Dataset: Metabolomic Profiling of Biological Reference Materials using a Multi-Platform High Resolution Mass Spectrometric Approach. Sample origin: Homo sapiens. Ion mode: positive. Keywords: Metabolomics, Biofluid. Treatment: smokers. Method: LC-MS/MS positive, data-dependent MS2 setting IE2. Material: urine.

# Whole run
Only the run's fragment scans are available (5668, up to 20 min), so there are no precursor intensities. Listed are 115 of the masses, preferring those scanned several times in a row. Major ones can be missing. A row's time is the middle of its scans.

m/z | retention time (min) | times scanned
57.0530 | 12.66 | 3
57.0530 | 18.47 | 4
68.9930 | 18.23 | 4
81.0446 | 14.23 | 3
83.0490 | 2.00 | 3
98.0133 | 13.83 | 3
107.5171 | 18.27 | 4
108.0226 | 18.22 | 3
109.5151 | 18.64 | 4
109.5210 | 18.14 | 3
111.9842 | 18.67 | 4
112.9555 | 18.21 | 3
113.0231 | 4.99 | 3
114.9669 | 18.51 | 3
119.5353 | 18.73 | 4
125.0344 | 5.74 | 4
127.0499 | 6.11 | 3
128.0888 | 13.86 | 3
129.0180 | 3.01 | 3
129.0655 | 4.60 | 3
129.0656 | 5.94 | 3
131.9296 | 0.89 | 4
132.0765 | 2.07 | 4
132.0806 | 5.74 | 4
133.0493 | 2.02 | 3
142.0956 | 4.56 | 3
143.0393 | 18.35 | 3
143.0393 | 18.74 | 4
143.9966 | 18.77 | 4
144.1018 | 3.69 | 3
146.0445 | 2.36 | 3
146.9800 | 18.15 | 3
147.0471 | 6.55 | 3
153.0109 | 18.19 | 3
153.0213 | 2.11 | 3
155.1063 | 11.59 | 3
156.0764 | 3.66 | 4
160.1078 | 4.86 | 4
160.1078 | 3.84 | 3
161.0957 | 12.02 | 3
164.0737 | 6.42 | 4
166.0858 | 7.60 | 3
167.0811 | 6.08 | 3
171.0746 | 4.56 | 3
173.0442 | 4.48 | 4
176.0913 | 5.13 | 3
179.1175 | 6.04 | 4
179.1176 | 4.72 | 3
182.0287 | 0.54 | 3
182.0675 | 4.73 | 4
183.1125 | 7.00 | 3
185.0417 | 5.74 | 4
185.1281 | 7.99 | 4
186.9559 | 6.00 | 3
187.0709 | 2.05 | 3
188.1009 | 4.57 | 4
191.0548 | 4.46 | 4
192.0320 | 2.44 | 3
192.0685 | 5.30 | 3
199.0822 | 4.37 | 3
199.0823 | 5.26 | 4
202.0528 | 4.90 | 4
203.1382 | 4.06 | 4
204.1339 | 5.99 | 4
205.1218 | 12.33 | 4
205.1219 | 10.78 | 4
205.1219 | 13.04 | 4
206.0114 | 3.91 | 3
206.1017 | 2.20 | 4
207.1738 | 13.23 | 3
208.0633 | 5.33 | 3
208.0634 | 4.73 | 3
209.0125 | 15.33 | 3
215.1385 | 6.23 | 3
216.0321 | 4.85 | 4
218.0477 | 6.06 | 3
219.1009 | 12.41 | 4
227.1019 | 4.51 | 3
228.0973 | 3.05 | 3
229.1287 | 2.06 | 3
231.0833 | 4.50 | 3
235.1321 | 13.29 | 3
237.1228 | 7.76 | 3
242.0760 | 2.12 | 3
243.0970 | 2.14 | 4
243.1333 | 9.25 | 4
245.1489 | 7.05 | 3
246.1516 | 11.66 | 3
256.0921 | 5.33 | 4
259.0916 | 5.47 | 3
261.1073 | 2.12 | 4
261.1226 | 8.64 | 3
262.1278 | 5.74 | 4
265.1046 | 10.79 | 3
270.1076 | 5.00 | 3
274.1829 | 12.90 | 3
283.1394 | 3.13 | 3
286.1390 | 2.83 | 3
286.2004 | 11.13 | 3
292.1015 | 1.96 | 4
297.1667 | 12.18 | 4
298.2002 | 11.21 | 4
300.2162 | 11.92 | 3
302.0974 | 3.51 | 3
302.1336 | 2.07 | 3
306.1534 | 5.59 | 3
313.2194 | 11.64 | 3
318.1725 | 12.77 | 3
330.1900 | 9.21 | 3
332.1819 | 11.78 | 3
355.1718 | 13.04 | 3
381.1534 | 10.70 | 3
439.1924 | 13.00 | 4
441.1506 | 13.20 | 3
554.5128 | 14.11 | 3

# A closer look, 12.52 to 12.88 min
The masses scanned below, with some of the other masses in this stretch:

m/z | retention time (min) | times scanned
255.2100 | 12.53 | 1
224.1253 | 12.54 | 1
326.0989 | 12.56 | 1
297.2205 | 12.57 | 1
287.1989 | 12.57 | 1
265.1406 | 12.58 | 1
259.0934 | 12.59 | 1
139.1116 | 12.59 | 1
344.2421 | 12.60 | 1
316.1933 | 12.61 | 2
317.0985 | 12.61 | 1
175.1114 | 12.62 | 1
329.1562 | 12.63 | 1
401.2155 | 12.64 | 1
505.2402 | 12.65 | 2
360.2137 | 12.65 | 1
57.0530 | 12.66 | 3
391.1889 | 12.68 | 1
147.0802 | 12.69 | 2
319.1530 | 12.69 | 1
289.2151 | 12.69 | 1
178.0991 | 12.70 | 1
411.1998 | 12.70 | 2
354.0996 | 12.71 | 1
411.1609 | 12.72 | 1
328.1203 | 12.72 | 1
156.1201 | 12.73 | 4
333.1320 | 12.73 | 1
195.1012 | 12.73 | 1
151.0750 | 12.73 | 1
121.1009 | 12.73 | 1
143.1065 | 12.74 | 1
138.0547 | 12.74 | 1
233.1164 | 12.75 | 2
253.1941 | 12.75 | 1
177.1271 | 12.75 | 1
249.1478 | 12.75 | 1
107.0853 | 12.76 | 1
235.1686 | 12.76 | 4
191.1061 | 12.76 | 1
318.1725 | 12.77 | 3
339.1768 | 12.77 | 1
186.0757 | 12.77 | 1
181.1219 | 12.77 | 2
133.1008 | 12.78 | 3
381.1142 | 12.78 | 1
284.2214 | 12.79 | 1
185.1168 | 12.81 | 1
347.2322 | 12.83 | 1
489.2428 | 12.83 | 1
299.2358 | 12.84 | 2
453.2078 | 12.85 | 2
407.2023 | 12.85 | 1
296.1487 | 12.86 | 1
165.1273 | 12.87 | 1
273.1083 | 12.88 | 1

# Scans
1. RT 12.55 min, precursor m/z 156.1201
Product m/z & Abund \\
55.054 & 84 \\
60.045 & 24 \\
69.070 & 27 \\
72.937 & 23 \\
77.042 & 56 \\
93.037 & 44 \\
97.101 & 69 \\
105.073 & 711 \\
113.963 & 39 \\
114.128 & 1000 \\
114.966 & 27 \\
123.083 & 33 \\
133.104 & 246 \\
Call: Not annotated.

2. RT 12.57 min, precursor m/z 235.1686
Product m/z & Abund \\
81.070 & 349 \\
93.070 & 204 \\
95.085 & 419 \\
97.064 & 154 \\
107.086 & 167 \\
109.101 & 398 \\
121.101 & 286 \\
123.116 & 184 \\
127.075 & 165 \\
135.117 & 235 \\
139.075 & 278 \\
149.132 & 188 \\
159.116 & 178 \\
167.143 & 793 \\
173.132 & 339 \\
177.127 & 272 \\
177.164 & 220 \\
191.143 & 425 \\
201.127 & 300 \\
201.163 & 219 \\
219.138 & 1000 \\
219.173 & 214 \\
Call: Composition C15H23O2+; not identified further.
Annotated peaks: 81.070 = C6H9+; 93.070 = C7H9+; 95.085 = C7H11+; 97.064 = C6H9O+; 107.086 = C8H11+; 109.101 = C8H13+; 121.101 = C9H13+; 123.116 = C9H15+; 127.075 = C7H11O2+; 135.117 = C10H15+; 139.075 = C8H11O2+ loss of C7H12; 149.132 = C11H17+ loss of C4H6O2; 159.116 = C12H15+ loss of C3H8O2; 167.143 = C11H19O+ loss of C4H4O; 173.132 = C13H17+ loss of C2H6O2; 177.127 = C12H17O+ loss of C3H6O; 177.164 = C13H21+ loss of C2H2O2; 191.143 = C13H19O+ loss of C2H4O; 201.127 = C14H17O+; 219.138 = C14H19O2+ loss of CH4

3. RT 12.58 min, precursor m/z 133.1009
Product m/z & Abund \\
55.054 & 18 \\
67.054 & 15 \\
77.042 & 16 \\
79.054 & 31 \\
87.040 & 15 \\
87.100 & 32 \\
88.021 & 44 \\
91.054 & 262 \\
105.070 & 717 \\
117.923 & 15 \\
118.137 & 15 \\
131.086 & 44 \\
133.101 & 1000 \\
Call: Composition C10H13+; not identified further.
Annotated peaks: 79.054 = C6H7+ loss of C4H6; 91.054 = C7H7+ loss of C3H6; 105.070 = C8H9+ loss of C2H4; 133.101 = C10H13+ precursor

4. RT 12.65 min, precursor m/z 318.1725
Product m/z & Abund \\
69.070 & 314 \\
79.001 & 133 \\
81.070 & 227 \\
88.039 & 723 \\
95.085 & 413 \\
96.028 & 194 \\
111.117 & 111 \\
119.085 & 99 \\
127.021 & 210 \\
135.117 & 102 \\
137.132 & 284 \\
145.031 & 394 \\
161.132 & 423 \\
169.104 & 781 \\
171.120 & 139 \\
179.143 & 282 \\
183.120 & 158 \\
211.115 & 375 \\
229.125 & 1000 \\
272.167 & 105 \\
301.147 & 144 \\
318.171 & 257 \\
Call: Ion C15H28NO4S+, likely [M+H]+ of C15H27NO4S; structure open. Likely class: Carboxylic acids and derivatives.
Annotated peaks: 69.070 = C5H9+; 81.070 = C6H9+; 88.039 = C3H6NO2+; 95.085 = C7H11+; 111.117 = C8H15+; 119.085 = C9H11+; 127.021 = C6H7OS+; 135.117 = C10H15+; 137.132 = C10H17+; 145.031 = C6H9O2S+; 161.132 = C12H17+; 169.104 = C10H17S+; 171.120 = C10H19S+; 179.143 = C12H19O+; 183.120 = C11H19S+; 211.115 = C12H19OS+; 229.125 = C12H21O2S+ loss of C3H7NO2; 272.167 = C14H26NO2S+ loss of CH2O2; 301.147 = C15H25O4S+ loss of NH3; 318.171 = C15H28NO4S+ precursor
Structure candidates for C15H27NO4S [M+H]+, most likely first: CCCCCCC=CCC(CC(=O)O)SCC(N)C(=O)O (in silico) 0.05; CCCCCCCC1CC(SCC(N)C(=O)O)CC(=O)O1 (in silico) 0.05; none of these 0.90

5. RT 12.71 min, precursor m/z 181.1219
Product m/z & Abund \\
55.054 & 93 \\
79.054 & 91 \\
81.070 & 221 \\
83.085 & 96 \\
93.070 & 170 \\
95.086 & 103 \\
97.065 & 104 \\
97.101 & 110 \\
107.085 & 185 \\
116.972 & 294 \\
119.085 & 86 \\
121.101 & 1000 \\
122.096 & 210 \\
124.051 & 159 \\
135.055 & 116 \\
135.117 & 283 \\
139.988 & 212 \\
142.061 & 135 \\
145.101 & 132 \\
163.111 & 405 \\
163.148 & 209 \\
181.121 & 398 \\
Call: Composition C11H17O2+; not identified further.
Annotated peaks: 55.054 = C4H7+; 79.054 = C6H7+; 81.070 = C6H9+; 83.085 = C6H11+ loss of C5H6O2; 93.070 = C7H9+ loss of C4H8O2; 95.086 = C7H11+ loss of C4H6O2; 97.065 = C6H9O+ loss of C5H8O; 97.101 = C7H13+ loss of C4H4O2; 107.085 = C8H11+ loss of C3H6O2; 119.085 = C9H11+ loss of C2H6O2; 121.101 = C9H13+ loss of C2H4O2; 135.117 = C10H15+ loss of CH2O2; 145.101 = C11H13+ loss of 2 H2O; 163.111 = C11H15O+ loss of H2O; 181.121 = C11H17O2+ precursor
Structure candidates for C11H16O2 [M+H]+, most likely first: Dihydroactinidiolide, CC1(C)CCCC2(C)OC(=O)C=C12 0.35; 7E,10-undecadien-4-olide, C=CCC=CCCC1CCC(=O)O1 0.04; none of these 0.61

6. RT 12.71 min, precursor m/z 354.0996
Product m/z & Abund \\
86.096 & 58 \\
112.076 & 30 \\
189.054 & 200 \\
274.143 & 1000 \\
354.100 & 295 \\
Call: Composition C16H20NO6S+; not identified further.
Annotated peaks: 86.096 = C5H12N+; 189.054 = C11H9O3+; 274.143 = C16H20NO3+ loss of SO3; 354.100 = C16H20NO6S+ precursor

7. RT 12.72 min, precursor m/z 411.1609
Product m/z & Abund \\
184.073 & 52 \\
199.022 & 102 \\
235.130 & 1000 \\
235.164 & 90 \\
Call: Ion C18H28NaO9+, likely [M+Na]+ of C18H28O9; structure open.
Annotated peaks: 199.022 = C6H8NaO6+; 235.130 = C12H20NaO3+

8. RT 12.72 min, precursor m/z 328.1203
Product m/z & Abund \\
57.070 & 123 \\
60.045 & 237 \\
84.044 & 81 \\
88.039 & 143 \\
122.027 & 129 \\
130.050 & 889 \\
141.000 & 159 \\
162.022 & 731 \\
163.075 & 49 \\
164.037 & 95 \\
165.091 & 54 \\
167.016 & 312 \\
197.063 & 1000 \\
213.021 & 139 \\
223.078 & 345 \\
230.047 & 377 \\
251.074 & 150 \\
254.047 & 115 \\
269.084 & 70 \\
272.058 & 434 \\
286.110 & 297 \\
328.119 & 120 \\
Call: Ion C15H22NO5S+, likely [M+H]+ of C15H21NO5S; structure open. Likely class: Carboxylic acids and derivatives.
Annotated peaks: 57.070 = C4H9+; 60.045 = C2H6NO+; 84.044 = C4H6NO+; 88.039 = C3H6NO2+; 122.027 = C3H8NO2S+; 130.050 = C5H8NO3+; 141.000 = C6H5O2S+; 162.022 = C5H8NO3S+; 163.075 = C10H11O2+; 164.037 = C5H10NO3S+; 165.091 = C10H13O2+; 167.016 = C8H7O2S+; 197.063 = C10H13O2S+; 213.021 = C9H9O4S+; 223.078 = C12H15O2S+; 230.047 = C9H12NO4S+ loss of C6H10O; 251.074 = C13H15O3S+ loss of C2H7NO2; 254.047 = C11H12NO4S+ loss of C4H10O; 269.084 = C13H17O4S+ loss of C2H5NO; 272.058 = C11H14NO5S+ loss of C4H8; 286.110 = C13H20NO4S+ loss of C2H2O; 328.119 = C15H22NO5S+ precursor
Structure candidates for C15H21NO5S [M+H]+, most likely first: CC(=O)NC(CSc1cc(O)c(C(C)(C)C)cc1O)C(=O)O (in silico) 0.09; CC(=O)NC(CSc1c(O)ccc(O)c1C(C)(C)C)C(=O)O (in silico) 0.03; none of these 0.88

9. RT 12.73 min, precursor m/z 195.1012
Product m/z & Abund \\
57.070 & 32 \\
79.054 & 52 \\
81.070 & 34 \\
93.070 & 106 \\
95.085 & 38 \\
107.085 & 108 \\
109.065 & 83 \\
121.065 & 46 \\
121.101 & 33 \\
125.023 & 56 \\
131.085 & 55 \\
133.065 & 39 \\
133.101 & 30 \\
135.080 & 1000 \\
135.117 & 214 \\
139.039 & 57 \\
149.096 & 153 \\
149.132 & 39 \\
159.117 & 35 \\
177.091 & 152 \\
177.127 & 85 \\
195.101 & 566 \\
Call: Composition C11H15O3+; not identified further.
Annotated peaks: 79.054 = C6H7+; 93.070 = C7H9+; 107.085 = C8H11+ loss of C3H4O3; 109.065 = C7H9O+ loss of C4H6O2; 121.065 = C8H9O+ loss of C3H6O2; 125.023 = C6H5O3+ loss of C5H10; 131.085 = C10H11+ loss of CH2O2 + H2O; 135.080 = C9H11O+ loss of C2H4O2; 139.039 = C7H7O3+ loss of C4H8; 149.096 = C10H13O+ loss of CH2O2; 177.091 = C11H13O2+ loss of H2O; 195.101 = C11H15O3+ precursor

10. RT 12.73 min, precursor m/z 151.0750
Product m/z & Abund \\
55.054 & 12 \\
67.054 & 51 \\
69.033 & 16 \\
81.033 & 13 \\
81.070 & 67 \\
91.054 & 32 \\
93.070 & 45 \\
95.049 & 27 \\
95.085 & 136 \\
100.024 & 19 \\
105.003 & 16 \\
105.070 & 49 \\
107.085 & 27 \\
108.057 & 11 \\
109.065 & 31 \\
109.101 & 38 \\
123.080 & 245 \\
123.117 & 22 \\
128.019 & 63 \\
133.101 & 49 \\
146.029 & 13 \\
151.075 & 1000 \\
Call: Composition C9H11O2+; not identified further.
Annotated peaks: 55.054 = C4H7+ loss of C5H4O2; 67.054 = C5H7+ loss of C4H4O2; 69.033 = C4H5O+ loss of C5H6O; 81.033 = C5H5O+ loss of C4H6O; 81.070 = C6H9+ loss of C3H2O2; 91.054 = C7H7+ loss of C2H4O2; 93.070 = C7H9+ loss of C2H2O2; 95.049 = C6H7O+ loss of C3H4O; 95.085 = C7H11+ loss of C2O2; 105.070 = C8H9+ loss of CH2O2; 107.085 = C8H11+ loss of CO2; 109.065 = C7H9O+ loss of C2H2O; 123.080 = C8H11O+ loss of CO; 151.075 = C9H11O2+ precursor

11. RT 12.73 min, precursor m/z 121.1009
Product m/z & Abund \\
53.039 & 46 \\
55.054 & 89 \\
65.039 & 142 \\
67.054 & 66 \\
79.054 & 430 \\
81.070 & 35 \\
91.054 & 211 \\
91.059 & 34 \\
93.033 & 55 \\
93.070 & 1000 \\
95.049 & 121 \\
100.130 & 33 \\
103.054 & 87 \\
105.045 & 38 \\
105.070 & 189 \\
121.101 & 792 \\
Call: Composition C9H13+; not identified further.
Annotated peaks: 53.039 = C4H5+ loss of C5H8; 55.054 = C4H7+ loss of C5H6; 65.039 = C5H5+ loss of C4H8; 67.054 = C5H7+ loss of C4H6; 79.054 = C6H7+ loss of C3H6; 91.054 = C7H7+ loss of C2H6; 93.070 = C7H9+ loss of C2H4; 105.070 = C8H9+ loss of CH4; 121.101 = C9H13+ precursor

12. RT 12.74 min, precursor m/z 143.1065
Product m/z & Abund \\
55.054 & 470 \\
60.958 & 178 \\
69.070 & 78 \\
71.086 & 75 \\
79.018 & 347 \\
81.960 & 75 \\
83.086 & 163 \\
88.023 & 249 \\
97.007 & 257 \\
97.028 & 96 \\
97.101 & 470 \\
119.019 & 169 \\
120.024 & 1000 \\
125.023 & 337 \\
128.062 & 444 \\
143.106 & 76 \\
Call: Ion C8H15O2+, likely [M+H]+ of C8H14O2; structure open.

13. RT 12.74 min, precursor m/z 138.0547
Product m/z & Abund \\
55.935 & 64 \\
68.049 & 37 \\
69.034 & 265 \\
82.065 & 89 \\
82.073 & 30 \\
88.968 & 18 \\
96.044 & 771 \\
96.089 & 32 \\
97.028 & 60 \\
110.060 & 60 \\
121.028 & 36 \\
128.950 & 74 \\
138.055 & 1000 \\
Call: Composition C7H8NO2+; not identified further. May be an in-source fragment.
Annotated peaks: 68.049 = C4H6N+ loss of C3H2O2; 69.034 = C4H5O+ loss of C3H3NO; 82.065 = C5H8N+ loss of C2O2; 96.044 = C5H6NO+ loss of C2H2O; 97.028 = C5H5O2+ loss of C2H3N; 110.060 = C6H8NO+ loss of CO; 121.028 = C7H5O2+ loss of NH3; 138.055 = C7H8NO2+ precursor

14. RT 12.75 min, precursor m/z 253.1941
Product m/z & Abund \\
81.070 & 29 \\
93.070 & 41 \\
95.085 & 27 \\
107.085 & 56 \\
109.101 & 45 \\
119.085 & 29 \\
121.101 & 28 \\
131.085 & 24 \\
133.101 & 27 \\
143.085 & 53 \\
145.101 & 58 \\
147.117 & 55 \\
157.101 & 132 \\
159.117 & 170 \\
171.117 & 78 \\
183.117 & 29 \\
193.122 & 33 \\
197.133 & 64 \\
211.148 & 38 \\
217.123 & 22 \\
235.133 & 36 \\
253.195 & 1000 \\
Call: Composition C19H25+; not identified further.
Annotated peaks: 81.070 = C6H9+; 93.070 = C7H9+; 95.085 = C7H11+; 107.085 = C8H11+; 109.101 = C8H13+; 119.085 = C9H11+; 121.101 = C9H13+; 131.085 = C10H11+; 133.101 = C10H13+; 143.085 = C11H11+; 145.101 = C11H13+; 147.117 = C11H15+; 157.101 = C12H13+ loss of C7H12; 159.117 = C12H15+ loss of C7H10; 171.117 = C13H15+ loss of C6H10; 183.117 = C14H15+ loss of C5H10; 197.133 = C15H17+ loss of C4H8; 211.148 = C16H19+ loss of C3H6; 253.195 = C19H25+ precursor
Structure candidates, most likely first: Dehydroepiandrosterone, CC12CCC3C(CC=C4CC(O)CCC43C)C1CCC2=O as [M+H-2H2O]+ 0.33; Cc1ccc2c(c1)C(O)CC1C2CCC2(C)CCCC12 as [M+H-H2O]+ 0.03; none of these 0.64

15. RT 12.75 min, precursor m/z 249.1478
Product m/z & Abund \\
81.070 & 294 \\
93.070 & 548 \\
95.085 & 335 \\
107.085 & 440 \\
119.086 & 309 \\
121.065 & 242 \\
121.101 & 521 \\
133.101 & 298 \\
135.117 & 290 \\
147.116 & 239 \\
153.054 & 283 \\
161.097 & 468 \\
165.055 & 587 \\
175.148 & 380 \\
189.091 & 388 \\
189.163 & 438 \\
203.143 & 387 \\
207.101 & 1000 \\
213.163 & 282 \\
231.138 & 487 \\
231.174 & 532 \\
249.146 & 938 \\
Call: Composition C15H21O3+; not identified further.
Annotated peaks: 81.070 = C6H9+; 93.070 = C7H9+; 95.085 = C7H11+; 107.085 = C8H11+; 119.086 = C9H11+; 121.065 = C8H9O+; 121.101 = C9H13+; 133.101 = C10H13+; 135.117 = C10H15+; 147.116 = C11H15+; 153.054 = C8H9O3+ loss of C7H12; 161.097 = C11H13O+ loss of C4H8O2; 165.055 = C9H9O3+ loss of C6H12; 175.148 = C13H19+ loss of C2H2O3; 189.091 = C12H13O2+ loss of C3H8O; 203.143 = C14H19O+ loss of CH2O2; 207.101 = C12H15O3+ loss of C3H6; 231.138 = C15H19O2+ loss of H2O; 249.146 = C15H21O3+ precursor

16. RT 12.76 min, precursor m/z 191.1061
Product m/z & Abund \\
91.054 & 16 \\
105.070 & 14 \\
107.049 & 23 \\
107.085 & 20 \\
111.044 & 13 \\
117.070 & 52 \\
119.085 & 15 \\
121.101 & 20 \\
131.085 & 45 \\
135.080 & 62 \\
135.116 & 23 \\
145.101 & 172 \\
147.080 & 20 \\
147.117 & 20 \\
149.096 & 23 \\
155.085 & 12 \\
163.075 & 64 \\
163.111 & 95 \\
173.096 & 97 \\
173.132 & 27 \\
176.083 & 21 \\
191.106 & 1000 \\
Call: Composition C12H15O2+; not identified further.
Annotated peaks: 91.054 = C7H7+; 105.070 = C8H9+ loss of C4H6O2; 107.049 = C7H7O+ loss of C5H8O; 107.085 = C8H11+ loss of C4H4O2; 111.044 = C6H7O2+ loss of C6H8; 117.070 = C9H9+ loss of C3H6O2; 119.085 = C9H11+ loss of C3H4O2; 121.101 = C9H13+ loss of C3H2O2; 131.085 = C10H11+ loss of C2H4O2; 135.080 = C9H11O+ loss of C3H4O; 135.116 = C10H15+ loss of C2O2; 145.101 = C11H13+ loss of CH2O2; 147.080 = C10H11O+ loss of C2H4O; 147.117 = C11H15+ loss of CO2; 149.096 = C10H13O+ loss of C2H2O; 155.085 = C12H11+ loss of 2 H2O; 163.075 = C10H11O2+ loss of C2H4; 163.111 = C11H15O+ loss of CO; 173.096 = C12H13O+ loss of H2O; 176.083 = C11H12O2+•; 191.106 = C12H15O2+ precursor

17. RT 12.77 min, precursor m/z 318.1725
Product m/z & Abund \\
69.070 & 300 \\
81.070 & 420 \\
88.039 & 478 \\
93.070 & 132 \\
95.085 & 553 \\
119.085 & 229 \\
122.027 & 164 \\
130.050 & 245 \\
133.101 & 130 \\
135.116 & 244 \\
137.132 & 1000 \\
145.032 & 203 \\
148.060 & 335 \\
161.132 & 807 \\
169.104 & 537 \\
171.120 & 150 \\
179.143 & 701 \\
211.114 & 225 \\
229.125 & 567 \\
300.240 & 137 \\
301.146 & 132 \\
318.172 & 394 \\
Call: Ion C15H28NO4S+, likely [M+H]+ of C15H27NO4S; structure open.
Annotated peaks: 69.070 = C5H9+; 81.070 = C6H9+; 88.039 = C3H6NO2+; 93.070 = C7H9+; 95.085 = C7H11+; 119.085 = C9H11+; 122.027 = C3H8NO2S+; 130.050 = C5H8NO3+; 133.101 = C10H13+; 135.116 = C10H15+; 137.132 = C10H17+; 145.032 = C6H9O2S+; 148.060 = C5H10NO4+; 161.132 = C12H17+; 169.104 = C10H17S+; 171.120 = C10H19S+; 179.143 = C12H19O+; 211.114 = C12H19OS+; 229.125 = C12H21O2S+ loss of C3H7NO2; 301.146 = C15H25O4S+ loss of NH3; 318.172 = C15H28NO4S+ precursor
Structure candidates for C15H27NO4S [M+H]+, most likely first: CCCCCC=CCCC(CC(=O)O)SCC(N)C(=O)O (in silico) 0.11; none of these 0.89

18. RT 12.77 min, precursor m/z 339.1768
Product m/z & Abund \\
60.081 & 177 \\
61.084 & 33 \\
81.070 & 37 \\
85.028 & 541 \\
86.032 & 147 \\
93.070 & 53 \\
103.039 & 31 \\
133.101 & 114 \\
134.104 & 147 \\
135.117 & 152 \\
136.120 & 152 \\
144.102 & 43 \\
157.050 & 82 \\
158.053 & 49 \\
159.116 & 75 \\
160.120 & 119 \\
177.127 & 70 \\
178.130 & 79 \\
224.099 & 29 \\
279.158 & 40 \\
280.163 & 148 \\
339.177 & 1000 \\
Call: Small ions: 159.116 C12H15+, 157.050 C7H9O4+, 144.102 C7H14NO2+, 135.117 C10H15+, 133.101 C10H13+, 103.039 C4H7O3+, 93.070 C7H9+, 85.028 C4H5O2+, 81.070 C6H9+, 60.081 C3H10N+.

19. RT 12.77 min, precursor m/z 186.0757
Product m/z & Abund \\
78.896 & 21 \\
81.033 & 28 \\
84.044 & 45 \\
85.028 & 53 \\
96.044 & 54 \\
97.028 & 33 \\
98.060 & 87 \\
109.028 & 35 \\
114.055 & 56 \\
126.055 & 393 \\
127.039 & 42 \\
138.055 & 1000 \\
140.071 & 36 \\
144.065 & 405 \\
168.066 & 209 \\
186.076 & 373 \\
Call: Composition C8H12NO4+; not identified further.
Annotated peaks: 84.044 = C4H6NO+; 85.028 = C4H5O2+; 96.044 = C5H6NO+ loss of C3H6O3; 98.060 = C5H8NO+ loss of C3H4O3; 114.055 = C5H8NO2+ loss of C3H4O2; 126.055 = C6H8NO2+ loss of C2H4O2; 127.039 = C6H7O3+ loss of C2H5NO; 138.055 = C7H8NO2+ loss of CH4O2; 144.065 = C6H10NO3+ loss of C2H2O; 168.066 = C8H10NO3+ loss of H2O; 186.076 = C8H12NO4+ precursor

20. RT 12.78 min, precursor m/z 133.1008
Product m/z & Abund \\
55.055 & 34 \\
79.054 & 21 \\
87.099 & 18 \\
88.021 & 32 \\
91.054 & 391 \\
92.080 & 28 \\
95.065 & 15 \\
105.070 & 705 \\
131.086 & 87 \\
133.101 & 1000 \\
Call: Composition C10H13+; not identified further.
Annotated peaks: 55.055 = C4H7+ loss of C6H6; 91.054 = C7H7+ loss of C3H6; 105.070 = C8H9+ loss of C2H4; 133.101 = C10H13+ precursor

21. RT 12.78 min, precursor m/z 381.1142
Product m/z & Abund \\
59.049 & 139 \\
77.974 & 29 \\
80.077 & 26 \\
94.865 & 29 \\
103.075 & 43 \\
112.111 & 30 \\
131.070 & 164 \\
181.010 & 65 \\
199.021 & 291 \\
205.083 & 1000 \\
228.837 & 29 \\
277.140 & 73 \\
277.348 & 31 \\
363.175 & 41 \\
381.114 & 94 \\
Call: Ion C16H22NaO9+, likely [M+Na]+ of C16H22O9; structure open.
Annotated peaks: 59.049 = C3H7O+; 103.075 = C5H11O2+; 131.070 = C6H11O3+; 181.010 = C6H6NaO5+; 199.021 = C6H8NaO6+; 205.083 = C10H14NaO3+; 381.114 = C16H22NaO9+ precursor

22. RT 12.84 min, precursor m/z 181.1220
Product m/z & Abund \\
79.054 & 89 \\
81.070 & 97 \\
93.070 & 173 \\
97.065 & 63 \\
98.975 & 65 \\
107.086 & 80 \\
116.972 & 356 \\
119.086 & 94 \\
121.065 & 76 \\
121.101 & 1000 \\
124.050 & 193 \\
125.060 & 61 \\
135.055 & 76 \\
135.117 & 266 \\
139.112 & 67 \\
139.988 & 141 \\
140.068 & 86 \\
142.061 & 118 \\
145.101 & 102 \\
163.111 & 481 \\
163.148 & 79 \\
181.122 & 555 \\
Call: Ion C11H17O2+, likely [M+H]+ of C11H16O2; structure open.
Annotated peaks: 79.054 = C6H7+; 81.070 = C6H9+; 93.070 = C7H9+ loss of C4H8O2; 97.065 = C6H9O+ loss of C5H8O; 107.086 = C8H11+ loss of C3H6O2; 119.086 = C9H11+ loss of C2H6O2; 121.065 = C8H9O+ loss of C3H8O; 121.101 = C9H13+ loss of C2H4O2; 125.060 = C7H9O2+ loss of C4H8; 135.117 = C10H15+ loss of CH2O2; 139.112 = C9H15O+ loss of C2H2O; 145.101 = C11H13+ loss of 2 H2O; 163.111 = C11H15O+ loss of H2O; 181.122 = C11H17O2+ precursor

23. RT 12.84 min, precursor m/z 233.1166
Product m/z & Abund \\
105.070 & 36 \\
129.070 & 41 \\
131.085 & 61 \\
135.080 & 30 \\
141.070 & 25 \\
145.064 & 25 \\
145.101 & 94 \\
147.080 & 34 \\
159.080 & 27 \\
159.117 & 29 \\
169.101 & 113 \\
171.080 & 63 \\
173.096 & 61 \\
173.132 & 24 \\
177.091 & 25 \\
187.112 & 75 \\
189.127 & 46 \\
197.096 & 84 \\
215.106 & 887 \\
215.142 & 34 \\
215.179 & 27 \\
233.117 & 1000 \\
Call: Composition C14H17O3+; not identified further.
Annotated peaks: 105.070 = C8H9+; 129.070 = C10H9+; 131.085 = C10H11+; 145.101 = C11H13+ loss of C3H4O3; 169.101 = C13H13+ loss of CH2O2 + H2O; 171.080 = C12H11O+ loss of C2H6O2; 173.096 = C12H13O+ loss of C2H4O2; 187.112 = C13H15O+ loss of CH2O2; 189.127 = C13H17O+ loss of CO2; 197.096 = C14H13O+ loss of 2 H2O; 215.106 = C14H15O2+ loss of H2O; 233.117 = C14H17O3+ precursor

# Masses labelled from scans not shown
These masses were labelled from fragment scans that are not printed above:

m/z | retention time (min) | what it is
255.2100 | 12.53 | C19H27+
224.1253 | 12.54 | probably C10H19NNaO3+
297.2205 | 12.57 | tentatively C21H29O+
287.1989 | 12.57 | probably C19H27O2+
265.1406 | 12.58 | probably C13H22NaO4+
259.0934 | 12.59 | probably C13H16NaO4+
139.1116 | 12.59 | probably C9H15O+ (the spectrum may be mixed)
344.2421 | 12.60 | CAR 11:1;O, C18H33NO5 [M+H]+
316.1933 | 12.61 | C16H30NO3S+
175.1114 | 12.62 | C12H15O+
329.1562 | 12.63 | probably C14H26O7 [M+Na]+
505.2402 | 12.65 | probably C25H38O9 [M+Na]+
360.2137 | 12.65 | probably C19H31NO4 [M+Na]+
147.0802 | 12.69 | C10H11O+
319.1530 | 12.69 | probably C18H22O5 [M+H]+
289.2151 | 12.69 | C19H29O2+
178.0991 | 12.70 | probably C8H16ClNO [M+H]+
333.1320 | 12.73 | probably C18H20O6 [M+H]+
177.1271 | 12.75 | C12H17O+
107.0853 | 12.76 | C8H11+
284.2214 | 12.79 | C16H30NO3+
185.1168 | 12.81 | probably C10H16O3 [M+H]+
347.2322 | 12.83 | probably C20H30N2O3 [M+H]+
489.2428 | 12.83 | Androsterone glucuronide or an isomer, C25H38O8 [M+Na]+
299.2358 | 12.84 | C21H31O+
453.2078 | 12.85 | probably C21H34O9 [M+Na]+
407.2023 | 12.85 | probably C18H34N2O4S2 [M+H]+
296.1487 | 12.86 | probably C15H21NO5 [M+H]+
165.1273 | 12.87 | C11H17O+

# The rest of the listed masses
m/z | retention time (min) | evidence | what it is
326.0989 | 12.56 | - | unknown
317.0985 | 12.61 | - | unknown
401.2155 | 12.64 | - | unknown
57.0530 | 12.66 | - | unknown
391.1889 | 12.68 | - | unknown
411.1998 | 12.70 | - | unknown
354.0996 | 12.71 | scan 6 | C16H20NO6S+
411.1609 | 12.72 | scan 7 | probably C18H28O9 [M+Na]+
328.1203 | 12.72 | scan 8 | probably C15H21NO5S [M+H]+
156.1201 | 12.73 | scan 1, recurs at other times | unknown (perhaps background, or a peak's tail)
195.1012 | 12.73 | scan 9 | C11H15O3+
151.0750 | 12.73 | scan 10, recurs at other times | C9H11O2+ (perhaps background, or a peak's tail)
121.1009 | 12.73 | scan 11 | C9H13+
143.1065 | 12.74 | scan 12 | probably C8H14O2 [M+H]+
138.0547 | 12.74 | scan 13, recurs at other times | C7H8NO2+ (perhaps background, or a peak's tail)
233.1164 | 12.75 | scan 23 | C14H17O3+
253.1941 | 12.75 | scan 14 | C19H25+
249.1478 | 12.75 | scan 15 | C15H21O3+
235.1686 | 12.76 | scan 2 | C15H23O2+
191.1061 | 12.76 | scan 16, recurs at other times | C12H15O2+ (perhaps background, or a peak's tail)
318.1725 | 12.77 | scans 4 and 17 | probably C15H27NO4S [M+H]+
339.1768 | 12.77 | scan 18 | unknown
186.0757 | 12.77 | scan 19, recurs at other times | C8H12NO4+ (perhaps background, or a peak's tail)
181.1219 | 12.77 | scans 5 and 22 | probably C11H16O2 [M+H]+
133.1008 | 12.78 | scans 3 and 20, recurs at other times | C10H13+ (perhaps background, or a peak's tail)
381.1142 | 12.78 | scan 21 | probably C16H22O9 [M+Na]+
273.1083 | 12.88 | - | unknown